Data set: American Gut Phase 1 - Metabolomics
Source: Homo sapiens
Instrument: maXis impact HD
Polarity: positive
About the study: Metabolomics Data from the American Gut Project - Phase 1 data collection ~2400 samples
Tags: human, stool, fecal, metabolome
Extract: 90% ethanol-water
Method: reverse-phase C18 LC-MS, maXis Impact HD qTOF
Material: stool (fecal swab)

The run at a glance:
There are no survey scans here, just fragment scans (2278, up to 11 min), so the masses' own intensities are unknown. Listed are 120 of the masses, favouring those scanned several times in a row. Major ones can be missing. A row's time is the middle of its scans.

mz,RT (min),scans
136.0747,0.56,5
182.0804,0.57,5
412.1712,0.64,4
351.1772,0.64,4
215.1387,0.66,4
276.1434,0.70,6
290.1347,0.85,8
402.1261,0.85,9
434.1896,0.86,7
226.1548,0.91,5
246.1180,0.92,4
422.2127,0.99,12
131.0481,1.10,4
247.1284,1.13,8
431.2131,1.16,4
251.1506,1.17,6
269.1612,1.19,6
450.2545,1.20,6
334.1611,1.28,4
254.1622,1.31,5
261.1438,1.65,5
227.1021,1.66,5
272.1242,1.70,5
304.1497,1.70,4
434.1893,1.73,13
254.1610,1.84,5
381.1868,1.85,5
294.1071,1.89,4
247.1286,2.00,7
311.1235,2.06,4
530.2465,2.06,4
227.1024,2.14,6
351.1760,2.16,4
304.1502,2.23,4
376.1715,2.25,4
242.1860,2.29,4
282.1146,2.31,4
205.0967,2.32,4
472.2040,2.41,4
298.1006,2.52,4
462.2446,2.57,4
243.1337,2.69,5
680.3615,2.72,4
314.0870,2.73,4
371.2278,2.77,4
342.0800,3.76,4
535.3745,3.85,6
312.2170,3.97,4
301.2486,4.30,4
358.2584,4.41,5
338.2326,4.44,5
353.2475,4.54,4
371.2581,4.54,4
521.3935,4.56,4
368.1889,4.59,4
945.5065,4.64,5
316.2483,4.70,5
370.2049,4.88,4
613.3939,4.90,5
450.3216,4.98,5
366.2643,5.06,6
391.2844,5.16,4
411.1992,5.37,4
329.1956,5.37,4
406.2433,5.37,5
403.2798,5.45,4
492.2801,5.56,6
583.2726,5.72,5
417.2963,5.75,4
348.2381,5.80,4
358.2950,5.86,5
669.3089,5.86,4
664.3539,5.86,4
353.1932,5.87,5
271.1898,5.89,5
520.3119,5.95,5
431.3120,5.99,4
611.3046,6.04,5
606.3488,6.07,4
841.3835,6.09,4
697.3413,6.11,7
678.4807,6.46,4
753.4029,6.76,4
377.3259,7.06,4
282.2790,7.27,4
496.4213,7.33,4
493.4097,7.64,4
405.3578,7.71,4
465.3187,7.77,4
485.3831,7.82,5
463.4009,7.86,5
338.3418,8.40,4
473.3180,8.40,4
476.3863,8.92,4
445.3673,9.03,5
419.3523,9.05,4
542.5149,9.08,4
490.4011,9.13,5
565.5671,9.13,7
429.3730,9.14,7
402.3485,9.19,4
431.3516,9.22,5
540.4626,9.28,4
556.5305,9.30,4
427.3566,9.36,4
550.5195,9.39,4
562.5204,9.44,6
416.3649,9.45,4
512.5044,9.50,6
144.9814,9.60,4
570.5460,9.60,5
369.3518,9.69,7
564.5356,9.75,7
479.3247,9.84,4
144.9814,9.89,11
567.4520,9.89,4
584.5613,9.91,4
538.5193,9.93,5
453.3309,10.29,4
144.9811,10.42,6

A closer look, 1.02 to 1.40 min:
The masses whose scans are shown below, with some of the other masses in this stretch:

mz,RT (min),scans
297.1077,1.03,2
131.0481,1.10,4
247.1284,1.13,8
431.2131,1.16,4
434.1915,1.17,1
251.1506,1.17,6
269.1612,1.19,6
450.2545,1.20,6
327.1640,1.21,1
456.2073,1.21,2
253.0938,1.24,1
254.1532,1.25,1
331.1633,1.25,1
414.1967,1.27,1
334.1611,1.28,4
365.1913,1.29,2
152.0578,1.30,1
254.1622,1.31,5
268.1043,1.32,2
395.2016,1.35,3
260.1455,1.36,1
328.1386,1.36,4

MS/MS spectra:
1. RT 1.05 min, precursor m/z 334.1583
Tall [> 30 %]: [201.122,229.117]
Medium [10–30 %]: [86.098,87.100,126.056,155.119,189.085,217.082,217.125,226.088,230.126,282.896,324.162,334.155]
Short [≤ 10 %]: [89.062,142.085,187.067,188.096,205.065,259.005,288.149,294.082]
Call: Ion formula probably C13H24N3O7+. This scan alone may not settle the call.
Peaks:
  229.117: C10H17N2O4+
  217.082: C8H13N2O5+
  201.122: C9H17N2O3+
  189.085: C7H13N2O4+
  142.085: C7H12NO2+
Possible structures for C13H23N3O7 [M+H]+ (probability):
  9% Ile-Asp-Ser, CCC(C)C(N)C(=O)NC(CC(=O)O)C(=O)NC(CO)C(=O)O
  6% Leu-Asp-Ser, CC(C)CC(N)C(=O)NC(CC(=O)O)C(=O)NC(CO)C(=O)O
  5% Asp-Ile-Ser, CCC(C)C(NC(=O)C(N)CC(=O)O)C(=O)NC(CO)C(=O)O
  4% Asp-Leu-Ser, CC(C)CC(NC(=O)C(N)CC(=O)O)C(=O)NC(CO)C(=O)O
  3% Ser-Leu-Asp, CC(C)CC(NC(=O)C(N)CO)C(=O)NC(CC(=O)O)C(=O)O
  73% not listed

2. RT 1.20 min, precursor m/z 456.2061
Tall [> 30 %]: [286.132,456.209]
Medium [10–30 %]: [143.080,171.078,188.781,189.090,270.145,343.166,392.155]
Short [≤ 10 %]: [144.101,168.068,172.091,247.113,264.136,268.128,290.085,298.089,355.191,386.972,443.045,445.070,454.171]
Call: Low-mass fragments fit 144.101 C7H14NO2+, 143.080 C6H11N2O2+. Tentative formulas, best first: C23H30N5O3S+, score 0.11. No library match.

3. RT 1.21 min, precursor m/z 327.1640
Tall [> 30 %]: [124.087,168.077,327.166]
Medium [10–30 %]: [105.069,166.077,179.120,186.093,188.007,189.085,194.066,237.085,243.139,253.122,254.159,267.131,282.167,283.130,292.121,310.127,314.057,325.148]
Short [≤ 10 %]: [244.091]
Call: Low-mass fragments fit 105.069 C8H9+. No formula scored well. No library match.

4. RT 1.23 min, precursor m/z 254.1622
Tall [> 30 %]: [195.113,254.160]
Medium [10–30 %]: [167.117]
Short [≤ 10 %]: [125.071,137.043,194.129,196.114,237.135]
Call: [M+H]+ of C11H19N5O2; a weak lead is Verpacamide A, NC(N)=NCCCC1NC(=O)C2CCCN2C1=O or something close to it.
Peaks:
  254.160: precursor
  195.113: C10H15N2O2+ (loss of CH5N3)
  194.129: C10H16N3O+ (loss of CH4N2O)
  167.117: C9H15N2O+ (loss of C2H5N3O)
  125.071: C6H9N2O+

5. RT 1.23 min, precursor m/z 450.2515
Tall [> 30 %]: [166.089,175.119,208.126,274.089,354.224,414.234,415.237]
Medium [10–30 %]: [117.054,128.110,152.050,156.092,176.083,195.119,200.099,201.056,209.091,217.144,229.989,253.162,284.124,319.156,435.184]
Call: Low-mass fragments fit 117.054 C5H9O3+. No formula scored well. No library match.

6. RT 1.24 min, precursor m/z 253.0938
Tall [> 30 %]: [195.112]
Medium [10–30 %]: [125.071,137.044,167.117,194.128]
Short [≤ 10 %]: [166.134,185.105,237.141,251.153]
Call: Ion formula probably C10H13N4O4+. This scan alone may not settle the call. Much of the strong signal is not assigned to this ion.

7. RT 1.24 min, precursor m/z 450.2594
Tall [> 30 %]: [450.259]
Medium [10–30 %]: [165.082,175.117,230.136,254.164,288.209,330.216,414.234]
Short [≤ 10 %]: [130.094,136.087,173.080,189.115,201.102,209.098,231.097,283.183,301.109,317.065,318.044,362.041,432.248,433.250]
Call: Mass differences fit H2O to 432.248. No formula scored well. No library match.

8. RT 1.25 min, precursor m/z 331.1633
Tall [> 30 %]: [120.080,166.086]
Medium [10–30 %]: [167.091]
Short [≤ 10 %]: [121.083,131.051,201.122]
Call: The ion is C18H23N2O4+.
Peaks:
  166.086: C9H12NO2+
  120.080: C8H10N+

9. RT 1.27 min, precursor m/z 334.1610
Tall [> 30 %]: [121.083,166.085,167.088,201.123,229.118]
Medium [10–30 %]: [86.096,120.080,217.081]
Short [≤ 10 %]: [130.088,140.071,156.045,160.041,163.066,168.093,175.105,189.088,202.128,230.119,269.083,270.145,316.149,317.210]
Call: Likely formula C13H23N3O7 ([M+H]+, ion C13H24N3O7+). This scan alone may not settle the call.
Peaks:
  316.149: C13H22N3O6+ (loss of H2O)
  270.145: C12H20N3O4+ (loss of CH2O2 + H2O)
  229.118: C10H17N2O4+
  217.081: C8H13N2O5+
  201.123: C9H17N2O3+
  166.085: C9H12NO2+
  120.080: C8H10N+
  86.096: C5H12N+
Possible structures for C13H23N3O7 [M+H]+ (probability):
  10% Ile-Asp-Ser, CCC(C)C(N)C(=O)NC(CC(=O)O)C(=O)NC(CO)C(=O)O
  5% Glu-Val-Ser, CC(C)C(NC(=O)C(N)CCC(=O)O)C(=O)NC(CO)C(=O)O
  5% Asp-Ile-Ser, CCC(C)C(NC(=O)C(N)CC(=O)O)C(=O)NC(CO)C(=O)O
  4% Asp-Leu-Ser, CC(C)CC(NC(=O)C(N)CC(=O)O)C(=O)NC(CO)C(=O)O
  3% Ser-Ile-Asp, CCC(C)C(NC(=O)C(N)CO)C(=O)NC(CC(=O)O)C(=O)O
  73% not listed

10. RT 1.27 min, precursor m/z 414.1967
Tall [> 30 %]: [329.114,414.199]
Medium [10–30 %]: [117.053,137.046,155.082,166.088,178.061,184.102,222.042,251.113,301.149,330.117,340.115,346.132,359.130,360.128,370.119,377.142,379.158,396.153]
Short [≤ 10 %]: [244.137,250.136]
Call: Mass differences fit H2O + NH3 to 379.158, C5H8 to 346.132. Low-mass fragments fit 117.053 C5H9O3+. No formula scored well. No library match.

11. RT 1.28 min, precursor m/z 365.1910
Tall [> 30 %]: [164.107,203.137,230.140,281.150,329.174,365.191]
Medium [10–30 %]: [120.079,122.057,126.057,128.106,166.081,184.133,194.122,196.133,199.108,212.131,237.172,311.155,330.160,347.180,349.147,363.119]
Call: Ion formula probably C15H29N2O8+.
Peaks:
  365.191: precursor
  347.180: C15H27N2O7+ (loss of H2O)
  281.150: C14H21N2O4+
  237.172: C14H23NO2+•
  230.140: C14H18N2O+•
  212.131: C14H16N2+•
  203.137: C9H19N2O3+
  196.133: C11H18NO2+
  164.107: C10H14NO+
  128.106: C7H14NO+

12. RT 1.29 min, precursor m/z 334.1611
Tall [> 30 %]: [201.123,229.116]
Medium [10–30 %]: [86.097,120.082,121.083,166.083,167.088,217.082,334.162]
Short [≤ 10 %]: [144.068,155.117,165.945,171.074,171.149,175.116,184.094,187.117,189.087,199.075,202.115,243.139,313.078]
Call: Likely formula C13H23N3O7 ([M+H]+, ion C13H24N3O7+). This scan alone may not settle the call.
Peaks:
  334.162: precursor
  229.116: C10H17N2O4+
  217.082: C8H13N2O5+
  201.123: C9H17N2O3+
  171.149: C9H19N2O+
  155.117: C8H15N2O+
Possible structures for C13H23N3O7 [M+H]+ (probability):
  10% Ile-Asp-Ser, CCC(C)C(N)C(=O)NC(CC(=O)O)C(=O)NC(CO)C(=O)O
  5% Glu-Val-Ser, CC(C)C(NC(=O)C(N)CCC(=O)O)C(=O)NC(CO)C(=O)O
  5% Asp-Ile-Ser, CCC(C)C(NC(=O)C(N)CC(=O)O)C(=O)NC(CO)C(=O)O
  4% Asp-Leu-Ser, CC(C)CC(NC(=O)C(N)CC(=O)O)C(=O)NC(CO)C(=O)O
  3% Ser-Ile-Asp, CCC(C)C(NC(=O)C(N)CO)C(=O)NC(CC(=O)O)C(=O)O
  73% not listed

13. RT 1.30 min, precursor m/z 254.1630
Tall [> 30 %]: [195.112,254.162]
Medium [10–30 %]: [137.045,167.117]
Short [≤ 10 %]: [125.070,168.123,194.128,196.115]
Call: No formula scored well. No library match.

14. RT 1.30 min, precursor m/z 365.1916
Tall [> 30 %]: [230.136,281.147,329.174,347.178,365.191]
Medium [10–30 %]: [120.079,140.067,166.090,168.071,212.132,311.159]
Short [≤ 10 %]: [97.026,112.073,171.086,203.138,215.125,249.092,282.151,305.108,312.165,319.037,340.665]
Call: Ion formula probably C15H29N2O8+.

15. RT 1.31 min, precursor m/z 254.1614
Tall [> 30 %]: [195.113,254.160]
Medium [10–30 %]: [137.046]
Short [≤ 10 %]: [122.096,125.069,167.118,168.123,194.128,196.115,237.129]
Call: [M+H]+ of C11H19N5O2; a weak lead is Verpacamide A, NC(N)=NCCCC1NC(=O)C2CCCN2C1=O or something close to it. Class: Carboxylic acids and derivatives.
Peaks:
  254.160: precursor
  195.113: C10H15N2O2+ (loss of CH5N3)
  194.128: C10H16N3O+ (loss of CH4N2O)
  167.118: C9H15N2O+ (loss of C2H5N3O)
  137.046: C5H5N4O+

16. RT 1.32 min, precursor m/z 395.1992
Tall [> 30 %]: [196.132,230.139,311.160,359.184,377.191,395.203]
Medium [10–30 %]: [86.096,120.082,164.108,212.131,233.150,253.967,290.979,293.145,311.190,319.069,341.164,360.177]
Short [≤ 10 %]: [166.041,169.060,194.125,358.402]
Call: Low-mass fragments fit 169.060 C7H9N2O3+, 86.096 C5H12N+. No formula scored well. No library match.

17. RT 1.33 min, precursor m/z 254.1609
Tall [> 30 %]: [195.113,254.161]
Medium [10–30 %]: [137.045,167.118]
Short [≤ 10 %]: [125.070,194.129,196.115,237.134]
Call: [M+H]+ of C11H19N5O2; a weak lead is Verpacamide A, NC(N)=NCCCC1NC(=O)C2CCCN2C1=O or something close to it. Class: Carboxylic acids and derivatives.
Peaks:
  254.161: precursor
  195.113: C10H15N2O2+ (loss of CH5N3)
  194.129: C10H16N3O+ (loss of CH4N2O)
  167.118: C9H15N2O+ (loss of C2H5N3O)
  137.045: C5H5N4O+
  125.070: C6H9N2O+

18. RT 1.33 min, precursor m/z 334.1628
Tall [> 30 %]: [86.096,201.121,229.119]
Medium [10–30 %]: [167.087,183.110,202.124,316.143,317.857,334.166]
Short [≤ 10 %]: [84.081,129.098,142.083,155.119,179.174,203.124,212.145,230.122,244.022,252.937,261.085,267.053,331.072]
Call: Low-mass fragments fit 86.096 C5H12N+, 84.081 C5H10N+. Often a marker: 86.096 (leucine or isoleucine immonium); isomers are possible. No formula scored well. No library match.

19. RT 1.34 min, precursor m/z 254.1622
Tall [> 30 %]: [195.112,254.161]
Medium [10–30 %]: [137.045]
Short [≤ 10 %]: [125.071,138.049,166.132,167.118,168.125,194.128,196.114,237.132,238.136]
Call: [M+H]+ of C11H19N5O2; a weak lead is Verpacamide A, NC(N)=NCCCC1NC(=O)C2CCCN2C1=O or something close to it.
Peaks:
  254.161: precursor
  237.132: C11H17N4O2+ (loss of NH3)
  195.112: C10H15N2O2+ (loss of CH5N3)
  194.128: C10H16N3O+ (loss of CH4N2O)
  137.045: C5H5N4O+
  125.071: C6H9N2O+

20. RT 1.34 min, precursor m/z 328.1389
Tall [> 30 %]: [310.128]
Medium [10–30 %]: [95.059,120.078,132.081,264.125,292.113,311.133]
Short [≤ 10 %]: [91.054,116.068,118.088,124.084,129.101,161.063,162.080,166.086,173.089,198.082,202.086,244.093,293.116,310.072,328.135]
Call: Likely formula C15H21NO7 ([M+H]+, ion C15H22NO7+).
Peaks:
  328.135: precursor
  310.128: C15H20NO6+ (loss of H2O)
  166.086: C9H12NO2+
  132.081: C9H10N+
  91.054: C7H7+

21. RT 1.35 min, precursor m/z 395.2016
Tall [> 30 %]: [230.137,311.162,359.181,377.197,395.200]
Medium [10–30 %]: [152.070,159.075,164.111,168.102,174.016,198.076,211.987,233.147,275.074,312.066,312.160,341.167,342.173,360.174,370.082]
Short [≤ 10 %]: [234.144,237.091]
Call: Mass differences fit 3 H2O to 341.167, C6H10O5 to 233.147. Low-mass fragments fit 159.075 C6H11N2O3+, 152.070 C8H10NO2+. No formula scored well. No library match.

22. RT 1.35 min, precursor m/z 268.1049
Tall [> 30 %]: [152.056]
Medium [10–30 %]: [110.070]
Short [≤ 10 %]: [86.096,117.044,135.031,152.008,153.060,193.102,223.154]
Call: Likely formula C10H13N5O4 ([M+H]+, ion C10H14N5O4+).
Peaks:
  152.056: C5H6N5O+

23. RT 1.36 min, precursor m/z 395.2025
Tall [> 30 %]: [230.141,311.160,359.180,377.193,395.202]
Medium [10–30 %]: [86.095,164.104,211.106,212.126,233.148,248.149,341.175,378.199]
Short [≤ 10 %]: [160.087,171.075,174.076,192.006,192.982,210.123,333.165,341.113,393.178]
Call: Mass differences fit 2 H2O to 359.180, C6H10O5 to 233.148. Tentative formulas, best first: C17H35N2O4S2+, score 0.12. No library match.

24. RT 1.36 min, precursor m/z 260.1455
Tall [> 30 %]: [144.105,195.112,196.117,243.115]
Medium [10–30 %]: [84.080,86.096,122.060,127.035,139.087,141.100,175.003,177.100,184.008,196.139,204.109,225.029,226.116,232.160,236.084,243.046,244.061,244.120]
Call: Low-mass fragments fit 86.096 C5H12N+, 84.080 C5H10N+. Often a marker: 86.096 (leucine or isoleucine immonium), 84.080 (lysine or pipecolate immonium); isomers are possible. No formula scored well. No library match.

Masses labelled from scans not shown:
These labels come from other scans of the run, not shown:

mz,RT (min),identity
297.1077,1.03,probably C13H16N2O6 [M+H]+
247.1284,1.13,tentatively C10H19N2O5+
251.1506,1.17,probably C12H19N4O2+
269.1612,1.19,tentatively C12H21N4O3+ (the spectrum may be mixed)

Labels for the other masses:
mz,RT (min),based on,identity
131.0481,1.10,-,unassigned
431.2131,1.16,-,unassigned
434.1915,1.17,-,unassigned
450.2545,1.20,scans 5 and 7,unassigned
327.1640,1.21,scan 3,unassigned
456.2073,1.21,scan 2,unassigned
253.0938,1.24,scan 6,tentatively C10H13N4O4+ (the spectrum may be mixed)
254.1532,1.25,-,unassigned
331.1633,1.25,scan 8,C18H23N2O4+
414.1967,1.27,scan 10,unassigned
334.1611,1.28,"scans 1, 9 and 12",probably C13H23N3O7 [M+H]+
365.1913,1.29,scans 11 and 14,tentatively C15H29N2O8+
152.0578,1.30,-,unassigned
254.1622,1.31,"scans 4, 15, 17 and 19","tentatively Verpacamide A or an isomer, C11H19N5O2 [M+H]+"
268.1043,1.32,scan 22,probably C10H13N5O4 [M+H]+
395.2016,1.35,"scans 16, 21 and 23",unassigned
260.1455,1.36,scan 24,unassigned
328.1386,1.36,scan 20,probably C15H21NO7 [M+H]+